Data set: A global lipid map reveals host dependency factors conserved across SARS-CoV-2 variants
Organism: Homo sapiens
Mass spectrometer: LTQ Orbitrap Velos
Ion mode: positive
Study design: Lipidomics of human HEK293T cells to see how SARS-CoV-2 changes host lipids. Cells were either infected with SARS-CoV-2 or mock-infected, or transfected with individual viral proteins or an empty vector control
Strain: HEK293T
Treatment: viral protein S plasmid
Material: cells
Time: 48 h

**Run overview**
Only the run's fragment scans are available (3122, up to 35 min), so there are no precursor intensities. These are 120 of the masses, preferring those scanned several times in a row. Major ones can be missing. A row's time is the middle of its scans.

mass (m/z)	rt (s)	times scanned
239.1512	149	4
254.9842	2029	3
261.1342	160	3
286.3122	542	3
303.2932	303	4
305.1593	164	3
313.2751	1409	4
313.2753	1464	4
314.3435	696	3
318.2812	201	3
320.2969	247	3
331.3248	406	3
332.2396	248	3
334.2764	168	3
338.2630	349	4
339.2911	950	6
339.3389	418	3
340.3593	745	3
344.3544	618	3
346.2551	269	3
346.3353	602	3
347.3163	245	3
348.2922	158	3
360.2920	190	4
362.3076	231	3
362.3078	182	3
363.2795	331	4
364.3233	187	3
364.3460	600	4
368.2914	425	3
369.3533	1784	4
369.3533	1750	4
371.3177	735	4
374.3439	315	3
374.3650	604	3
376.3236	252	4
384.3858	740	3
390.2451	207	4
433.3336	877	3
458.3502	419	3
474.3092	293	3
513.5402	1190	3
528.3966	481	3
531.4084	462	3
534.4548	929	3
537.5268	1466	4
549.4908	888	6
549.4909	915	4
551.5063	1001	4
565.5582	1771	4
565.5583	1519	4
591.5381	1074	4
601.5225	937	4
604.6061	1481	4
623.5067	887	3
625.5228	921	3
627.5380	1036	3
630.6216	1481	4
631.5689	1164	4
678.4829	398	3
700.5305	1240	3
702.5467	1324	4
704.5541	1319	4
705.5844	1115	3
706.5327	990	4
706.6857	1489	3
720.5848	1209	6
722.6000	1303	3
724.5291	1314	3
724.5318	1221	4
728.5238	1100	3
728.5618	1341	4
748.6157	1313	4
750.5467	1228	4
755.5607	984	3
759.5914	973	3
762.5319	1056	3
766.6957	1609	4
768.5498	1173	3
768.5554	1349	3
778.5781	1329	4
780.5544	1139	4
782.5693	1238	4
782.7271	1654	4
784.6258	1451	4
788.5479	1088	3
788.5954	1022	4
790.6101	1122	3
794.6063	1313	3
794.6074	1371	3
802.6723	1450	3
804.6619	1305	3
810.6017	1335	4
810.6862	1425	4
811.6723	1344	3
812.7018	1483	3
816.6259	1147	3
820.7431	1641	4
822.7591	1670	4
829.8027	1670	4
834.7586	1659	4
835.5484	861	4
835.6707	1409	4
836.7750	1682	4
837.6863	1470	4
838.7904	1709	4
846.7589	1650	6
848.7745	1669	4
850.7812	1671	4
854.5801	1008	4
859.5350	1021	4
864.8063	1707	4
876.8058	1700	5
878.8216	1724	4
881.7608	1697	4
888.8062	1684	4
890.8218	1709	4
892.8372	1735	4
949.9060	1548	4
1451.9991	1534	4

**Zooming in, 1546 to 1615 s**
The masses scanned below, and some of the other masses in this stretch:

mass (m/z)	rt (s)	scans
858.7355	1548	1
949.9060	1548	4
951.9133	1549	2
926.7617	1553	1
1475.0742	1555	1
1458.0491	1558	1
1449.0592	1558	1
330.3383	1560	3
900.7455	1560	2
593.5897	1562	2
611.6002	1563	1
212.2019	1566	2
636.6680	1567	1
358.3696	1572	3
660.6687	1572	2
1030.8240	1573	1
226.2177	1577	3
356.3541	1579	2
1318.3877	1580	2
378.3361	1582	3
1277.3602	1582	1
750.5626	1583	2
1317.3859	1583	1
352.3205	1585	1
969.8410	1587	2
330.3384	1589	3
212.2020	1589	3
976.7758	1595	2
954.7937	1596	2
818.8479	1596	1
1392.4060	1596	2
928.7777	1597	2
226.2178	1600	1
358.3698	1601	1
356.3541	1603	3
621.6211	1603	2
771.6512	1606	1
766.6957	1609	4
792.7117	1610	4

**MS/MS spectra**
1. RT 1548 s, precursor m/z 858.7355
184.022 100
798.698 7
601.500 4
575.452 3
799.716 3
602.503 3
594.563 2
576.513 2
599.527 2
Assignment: Ion formula probably C50H101NO7P+. A better scan would help confirm this. Some main peaks are unassigned, so the spectrum may be mixed.

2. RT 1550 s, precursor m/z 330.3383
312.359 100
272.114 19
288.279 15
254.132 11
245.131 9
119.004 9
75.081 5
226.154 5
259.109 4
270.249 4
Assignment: Ion formula probably C20H44NO2+. Some main peaks are unassigned, so the spectrum may be mixed.

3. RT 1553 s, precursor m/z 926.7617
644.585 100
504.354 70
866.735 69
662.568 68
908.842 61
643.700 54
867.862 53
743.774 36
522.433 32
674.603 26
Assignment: Ion formula probably C54H105NO8P+. Another ion of the same compound would help confirm this.

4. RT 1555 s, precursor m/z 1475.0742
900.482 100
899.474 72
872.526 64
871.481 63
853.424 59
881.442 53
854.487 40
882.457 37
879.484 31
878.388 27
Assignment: Ion formula probably C81H154NO17P2+. A better scan would help confirm this. Some main peaks are unassigned, so the spectrum may be mixed.

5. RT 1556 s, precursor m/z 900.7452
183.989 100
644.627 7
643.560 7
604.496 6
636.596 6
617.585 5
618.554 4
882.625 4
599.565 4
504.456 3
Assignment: Ion formula probably C52H103NO8P+. A better scan would help confirm this.

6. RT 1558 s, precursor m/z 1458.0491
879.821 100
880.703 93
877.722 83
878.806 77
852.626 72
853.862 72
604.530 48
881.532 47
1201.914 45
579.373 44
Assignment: Ion formula probably C81H151O17P2+. Another ion of the same compound would help confirm this. Some main peaks are unassigned, so the spectrum may be mixed.

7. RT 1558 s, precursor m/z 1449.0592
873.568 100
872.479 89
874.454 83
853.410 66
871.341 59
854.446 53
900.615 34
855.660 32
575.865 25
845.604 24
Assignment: Ion formula probably C79H152NO17P2+. Some main peaks are unassigned, so the spectrum may be mixed.

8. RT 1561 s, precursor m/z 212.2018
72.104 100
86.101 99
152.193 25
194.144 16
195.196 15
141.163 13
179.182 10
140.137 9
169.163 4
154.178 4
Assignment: Ion formula C13H26NO+; adduct and structure open. A better scan would help confirm this. Some main peaks are unassigned, so the spectrum may be mixed.

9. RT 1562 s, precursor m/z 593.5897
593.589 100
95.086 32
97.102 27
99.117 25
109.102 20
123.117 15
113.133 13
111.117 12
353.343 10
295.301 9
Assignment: Ion formula probably C39H77O3+. Another ion of the same compound would help confirm this.
Peak formulas, by exact mass: 95.086 = C7H11+ | 97.102 = C7H13+ | 99.117 = C7H15+ | 109.102 = C8H13+ | 111.117 = C8H15+ | 113.133 = C8H17+ | 123.117 = C9H15+ | 295.301 = C20H39O+ | 353.343 = C23H45O2+ | 593.589 = C39H77O3+ (precursor)

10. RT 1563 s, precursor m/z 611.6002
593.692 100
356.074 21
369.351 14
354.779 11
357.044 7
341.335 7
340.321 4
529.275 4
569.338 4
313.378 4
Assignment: Ion formula probably C39H79O4+. A better scan would help confirm this. Some main peaks are unassigned, so the spectrum may be mixed.

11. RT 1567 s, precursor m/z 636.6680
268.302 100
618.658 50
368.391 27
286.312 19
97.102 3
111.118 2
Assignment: Tentatively N-[(2S,3R)-3-hydroxyoctadecan-2-yl]tetracosanamide, CCCCCCCCCCCCCCCCCCCCCCCC(=O)NC(C)C(O)CCCCCCCCCCCCCCC or a related isomer (C42H85NO2, [M+H]+).
Peak formulas, by exact mass: 268.302 = C18H38N+ | 286.312 = C18H40NO+ | 368.391 = C24H50NO+ | 618.658 = C42H84NO+

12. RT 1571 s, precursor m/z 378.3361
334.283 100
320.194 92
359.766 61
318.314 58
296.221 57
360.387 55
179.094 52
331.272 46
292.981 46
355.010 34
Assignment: Ion formula C22H45NNaO2+; adduct and structure open. Another ion of the same compound would help confirm this. Some main peaks are unassigned, so the spectrum may be mixed.

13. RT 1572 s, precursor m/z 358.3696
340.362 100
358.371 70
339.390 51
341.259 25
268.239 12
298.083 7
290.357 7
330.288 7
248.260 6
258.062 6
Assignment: Ion formula probably C22H48NO2+.

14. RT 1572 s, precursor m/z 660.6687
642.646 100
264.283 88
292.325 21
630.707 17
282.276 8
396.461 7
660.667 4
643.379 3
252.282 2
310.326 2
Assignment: Ion formula probably C44H86NO2+. A better scan would help confirm this. Some main peaks are unassigned, so the spectrum may be mixed.

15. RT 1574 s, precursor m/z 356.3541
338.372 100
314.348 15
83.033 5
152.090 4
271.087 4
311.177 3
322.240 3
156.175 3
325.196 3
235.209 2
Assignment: Ion formula C22H46NO2+; adduct and structure open. Some main peaks are unassigned, so the spectrum may be mixed.

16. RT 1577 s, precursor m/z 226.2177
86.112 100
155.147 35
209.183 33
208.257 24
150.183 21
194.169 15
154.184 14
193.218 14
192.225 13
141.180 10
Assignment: Ion formula probably C14H28NO+. A better scan would help confirm this. Some main peaks are unassigned, so the spectrum may be mixed.

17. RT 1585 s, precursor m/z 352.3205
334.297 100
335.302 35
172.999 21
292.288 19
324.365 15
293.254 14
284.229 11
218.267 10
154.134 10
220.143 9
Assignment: Ion formula probably C20H43NNaO2+. Another ion of the same compound would help confirm this. Some main peaks are unassigned, so the spectrum may be mixed.

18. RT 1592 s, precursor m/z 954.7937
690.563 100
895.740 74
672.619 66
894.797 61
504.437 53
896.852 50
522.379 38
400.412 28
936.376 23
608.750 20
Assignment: Ion formula probably C56H109NO8P+. Another ion of the same compound would help confirm this.

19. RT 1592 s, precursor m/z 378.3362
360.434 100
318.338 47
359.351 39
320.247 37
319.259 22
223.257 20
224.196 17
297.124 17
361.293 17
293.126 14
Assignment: Ion formula C22H45NNaO2+; adduct and structure open. Another ion of the same compound would help confirm this. Some main peaks are unassigned, so the spectrum may be mixed.

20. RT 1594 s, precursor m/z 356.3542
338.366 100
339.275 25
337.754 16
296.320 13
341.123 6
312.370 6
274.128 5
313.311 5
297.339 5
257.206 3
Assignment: Ion formula probably C22H46NO2+. Some main peaks are unassigned, so the spectrum may be mixed.

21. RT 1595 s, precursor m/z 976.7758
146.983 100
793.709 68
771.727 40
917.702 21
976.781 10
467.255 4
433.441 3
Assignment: Tentatively the lipid PC 48:2 (C56H108NO8P, [M+Na]+).
Peak formulas, by exact mass: 146.983 = C2H5NaO4P+ | 917.702 = C53H99NaO8P+ | 976.781 = C56H108NNaO8P+ (precursor)

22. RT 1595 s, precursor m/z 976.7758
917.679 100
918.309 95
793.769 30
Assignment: Ion formula probably C56H108NNaO8P+. A better scan would help confirm this.

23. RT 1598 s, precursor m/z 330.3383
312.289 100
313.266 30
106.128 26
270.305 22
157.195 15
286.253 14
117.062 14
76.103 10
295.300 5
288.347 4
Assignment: Ion formula C20H44NO2+; adduct and structure open. Some main peaks are unassigned, so the spectrum may be mixed.

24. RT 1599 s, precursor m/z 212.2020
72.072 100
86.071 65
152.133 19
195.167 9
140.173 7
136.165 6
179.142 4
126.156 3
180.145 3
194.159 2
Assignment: Ion formula probably C13H26NO+. Some main peaks are unassigned, so the spectrum may be mixed.

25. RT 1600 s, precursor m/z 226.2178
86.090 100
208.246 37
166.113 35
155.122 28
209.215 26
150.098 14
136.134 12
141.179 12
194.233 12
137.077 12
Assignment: Ion formula probably C14H28NO+. A better scan would help confirm this. Some main peaks are unassigned, so the spectrum may be mixed.

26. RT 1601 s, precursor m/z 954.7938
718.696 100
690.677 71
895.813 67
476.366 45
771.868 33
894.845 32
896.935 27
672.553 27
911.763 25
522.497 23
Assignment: Elutes with scan 21, and together they fit one molecule, C56H108NO8P, as [M+Na]+ there and [M+H]+ here. The ion is then C56H109NO8P+.

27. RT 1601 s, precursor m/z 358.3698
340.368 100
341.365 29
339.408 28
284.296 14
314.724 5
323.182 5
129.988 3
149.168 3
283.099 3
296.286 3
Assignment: Ion formula probably C22H48NO2+.

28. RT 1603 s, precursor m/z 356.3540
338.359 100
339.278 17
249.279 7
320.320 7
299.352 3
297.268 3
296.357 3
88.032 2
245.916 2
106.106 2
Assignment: Ion formula C22H46NO2+; adduct and structure open. A better scan would help confirm this. Some main peaks are unassigned, so the spectrum may be mixed.

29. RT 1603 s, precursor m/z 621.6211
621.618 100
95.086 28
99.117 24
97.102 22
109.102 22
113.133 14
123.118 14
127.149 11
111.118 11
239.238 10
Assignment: Ranked ion formulas (unconfirmed): C41H81O3+, score 0.84. If right, neutral C41H80O3, [M+H]+. If C41H81O3+: fragments: 239.238 C16H31O+, 127.149 C9H19+, 123.118 C9H15+, 113.133 C8H17+, 111.118 C8H15+, 109.102 C8H13+, 99.117 C7H15+, 97.102 C7H13+, 95.086 C7H11+.

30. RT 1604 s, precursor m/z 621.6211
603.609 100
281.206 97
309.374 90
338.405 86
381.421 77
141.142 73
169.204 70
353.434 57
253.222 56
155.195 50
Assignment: Ion formula probably C41H81O3+. Some main peaks are unassigned, so the spectrum may be mixed.

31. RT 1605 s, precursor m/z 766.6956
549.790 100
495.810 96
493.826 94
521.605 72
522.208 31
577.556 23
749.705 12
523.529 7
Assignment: Ion formula probably C47H92NO6+. Some main peaks are unassigned, so the spectrum may be mixed.

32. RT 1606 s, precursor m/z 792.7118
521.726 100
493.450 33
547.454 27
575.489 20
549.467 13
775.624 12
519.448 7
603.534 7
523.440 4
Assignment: Ion formula probably C49H94NO6+. Some main peaks are unassigned, so the spectrum may be mixed.

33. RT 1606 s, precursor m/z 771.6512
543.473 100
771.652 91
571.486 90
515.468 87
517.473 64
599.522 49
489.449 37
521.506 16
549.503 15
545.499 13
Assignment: Ion formula C47H88NaO6+; adduct and structure open. Another ion of the same compound would help confirm this.

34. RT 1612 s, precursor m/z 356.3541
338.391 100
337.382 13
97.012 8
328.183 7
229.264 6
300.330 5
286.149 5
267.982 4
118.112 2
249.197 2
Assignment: Ion formula C22H46NO2+; adduct and structure open. Some main peaks are unassigned, so the spectrum may be mixed.

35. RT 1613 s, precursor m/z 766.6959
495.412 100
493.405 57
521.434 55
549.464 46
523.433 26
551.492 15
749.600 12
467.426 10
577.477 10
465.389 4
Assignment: Ion formula C47H92NO6+; adduct and structure open. A better scan would help confirm this. Some main peaks are unassigned, so the spectrum may be mixed.

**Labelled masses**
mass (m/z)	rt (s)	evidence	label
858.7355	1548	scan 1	tentatively C50H101NO7P+ (the spectrum may be mixed)
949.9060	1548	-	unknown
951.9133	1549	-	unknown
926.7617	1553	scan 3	tentatively C54H105NO8P+
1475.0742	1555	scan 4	tentatively C81H154NO17P2+ (the spectrum may be mixed)
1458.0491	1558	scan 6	tentatively C81H151O17P2+ (the spectrum may be mixed)
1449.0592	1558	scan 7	tentatively C79H152NO17P2+ (the spectrum may be mixed)
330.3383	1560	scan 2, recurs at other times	tentatively C20H44NO2+ (the spectrum may be mixed) (perhaps background, or a peak's tail)
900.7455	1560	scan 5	tentatively C52H103NO8P+
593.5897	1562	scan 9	tentatively C39H77O3+
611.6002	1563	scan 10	tentatively C39H79O4+ (the spectrum may be mixed)
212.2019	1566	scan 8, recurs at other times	probably C13H26NO+ (the spectrum may be mixed) (perhaps background, or a peak's tail)
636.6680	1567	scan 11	tentatively N-[(2S,3R)-3-hydroxyoctadecan-2-yl]tetracosanamide or an isomer, C42H85NO2 [M+H]+
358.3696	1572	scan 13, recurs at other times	tentatively C22H48NO2+ (perhaps background, or a peak's tail)
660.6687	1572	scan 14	tentatively C44H86NO2+ (the spectrum may be mixed)
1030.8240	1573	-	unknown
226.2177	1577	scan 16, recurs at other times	tentatively C14H28NO+ (the spectrum may be mixed) (perhaps background, or a peak's tail)
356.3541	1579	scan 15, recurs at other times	probably C22H46NO2+ (the spectrum may be mixed) (perhaps background, or a peak's tail)
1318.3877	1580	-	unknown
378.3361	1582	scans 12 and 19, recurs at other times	probably C22H45NNaO2+ (the spectrum may be mixed) (perhaps background, or a peak's tail)
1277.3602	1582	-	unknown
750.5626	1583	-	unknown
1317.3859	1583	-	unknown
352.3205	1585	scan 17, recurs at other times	tentatively C20H43NNaO2+ (the spectrum may be mixed) (perhaps background, or a peak's tail)
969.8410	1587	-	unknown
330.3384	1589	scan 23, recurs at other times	probably C20H44NO2+ (the spectrum may be mixed) (perhaps background, or a peak's tail)
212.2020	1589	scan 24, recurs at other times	tentatively C13H26NO+ (the spectrum may be mixed) (perhaps background, or a peak's tail)
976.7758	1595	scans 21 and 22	tentatively PC 48:2, C56H108NO8P [M+Na]+
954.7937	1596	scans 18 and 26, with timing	probably [M+H]+ of the molecule that gives 976.7758 (tentatively PC 48:2)
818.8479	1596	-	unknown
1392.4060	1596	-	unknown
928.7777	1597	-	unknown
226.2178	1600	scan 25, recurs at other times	tentatively C14H28NO+ (the spectrum may be mixed) (perhaps background, or a peak's tail)
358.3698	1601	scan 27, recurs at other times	tentatively C22H48NO2+ (perhaps background, or a peak's tail)
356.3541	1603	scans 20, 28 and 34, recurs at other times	tentatively C22H46NO2+ (the spectrum may be mixed) (perhaps background, or a peak's tail)
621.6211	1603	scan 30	tentatively C41H81O3+ (the spectrum may be mixed)
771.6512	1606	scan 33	probably C47H88NaO6+
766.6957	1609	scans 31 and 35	tentatively C47H92NO6+ (the spectrum may be mixed)
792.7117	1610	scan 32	tentatively C49H94NO6+ (the spectrum may be mixed)

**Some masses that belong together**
- At 1595 s, 2 masses probably come from one molecule, tentatively PC 48:2 (C56H108NO8P): 976.7758 [M+Na]+ and 954.7937 [M+H]+.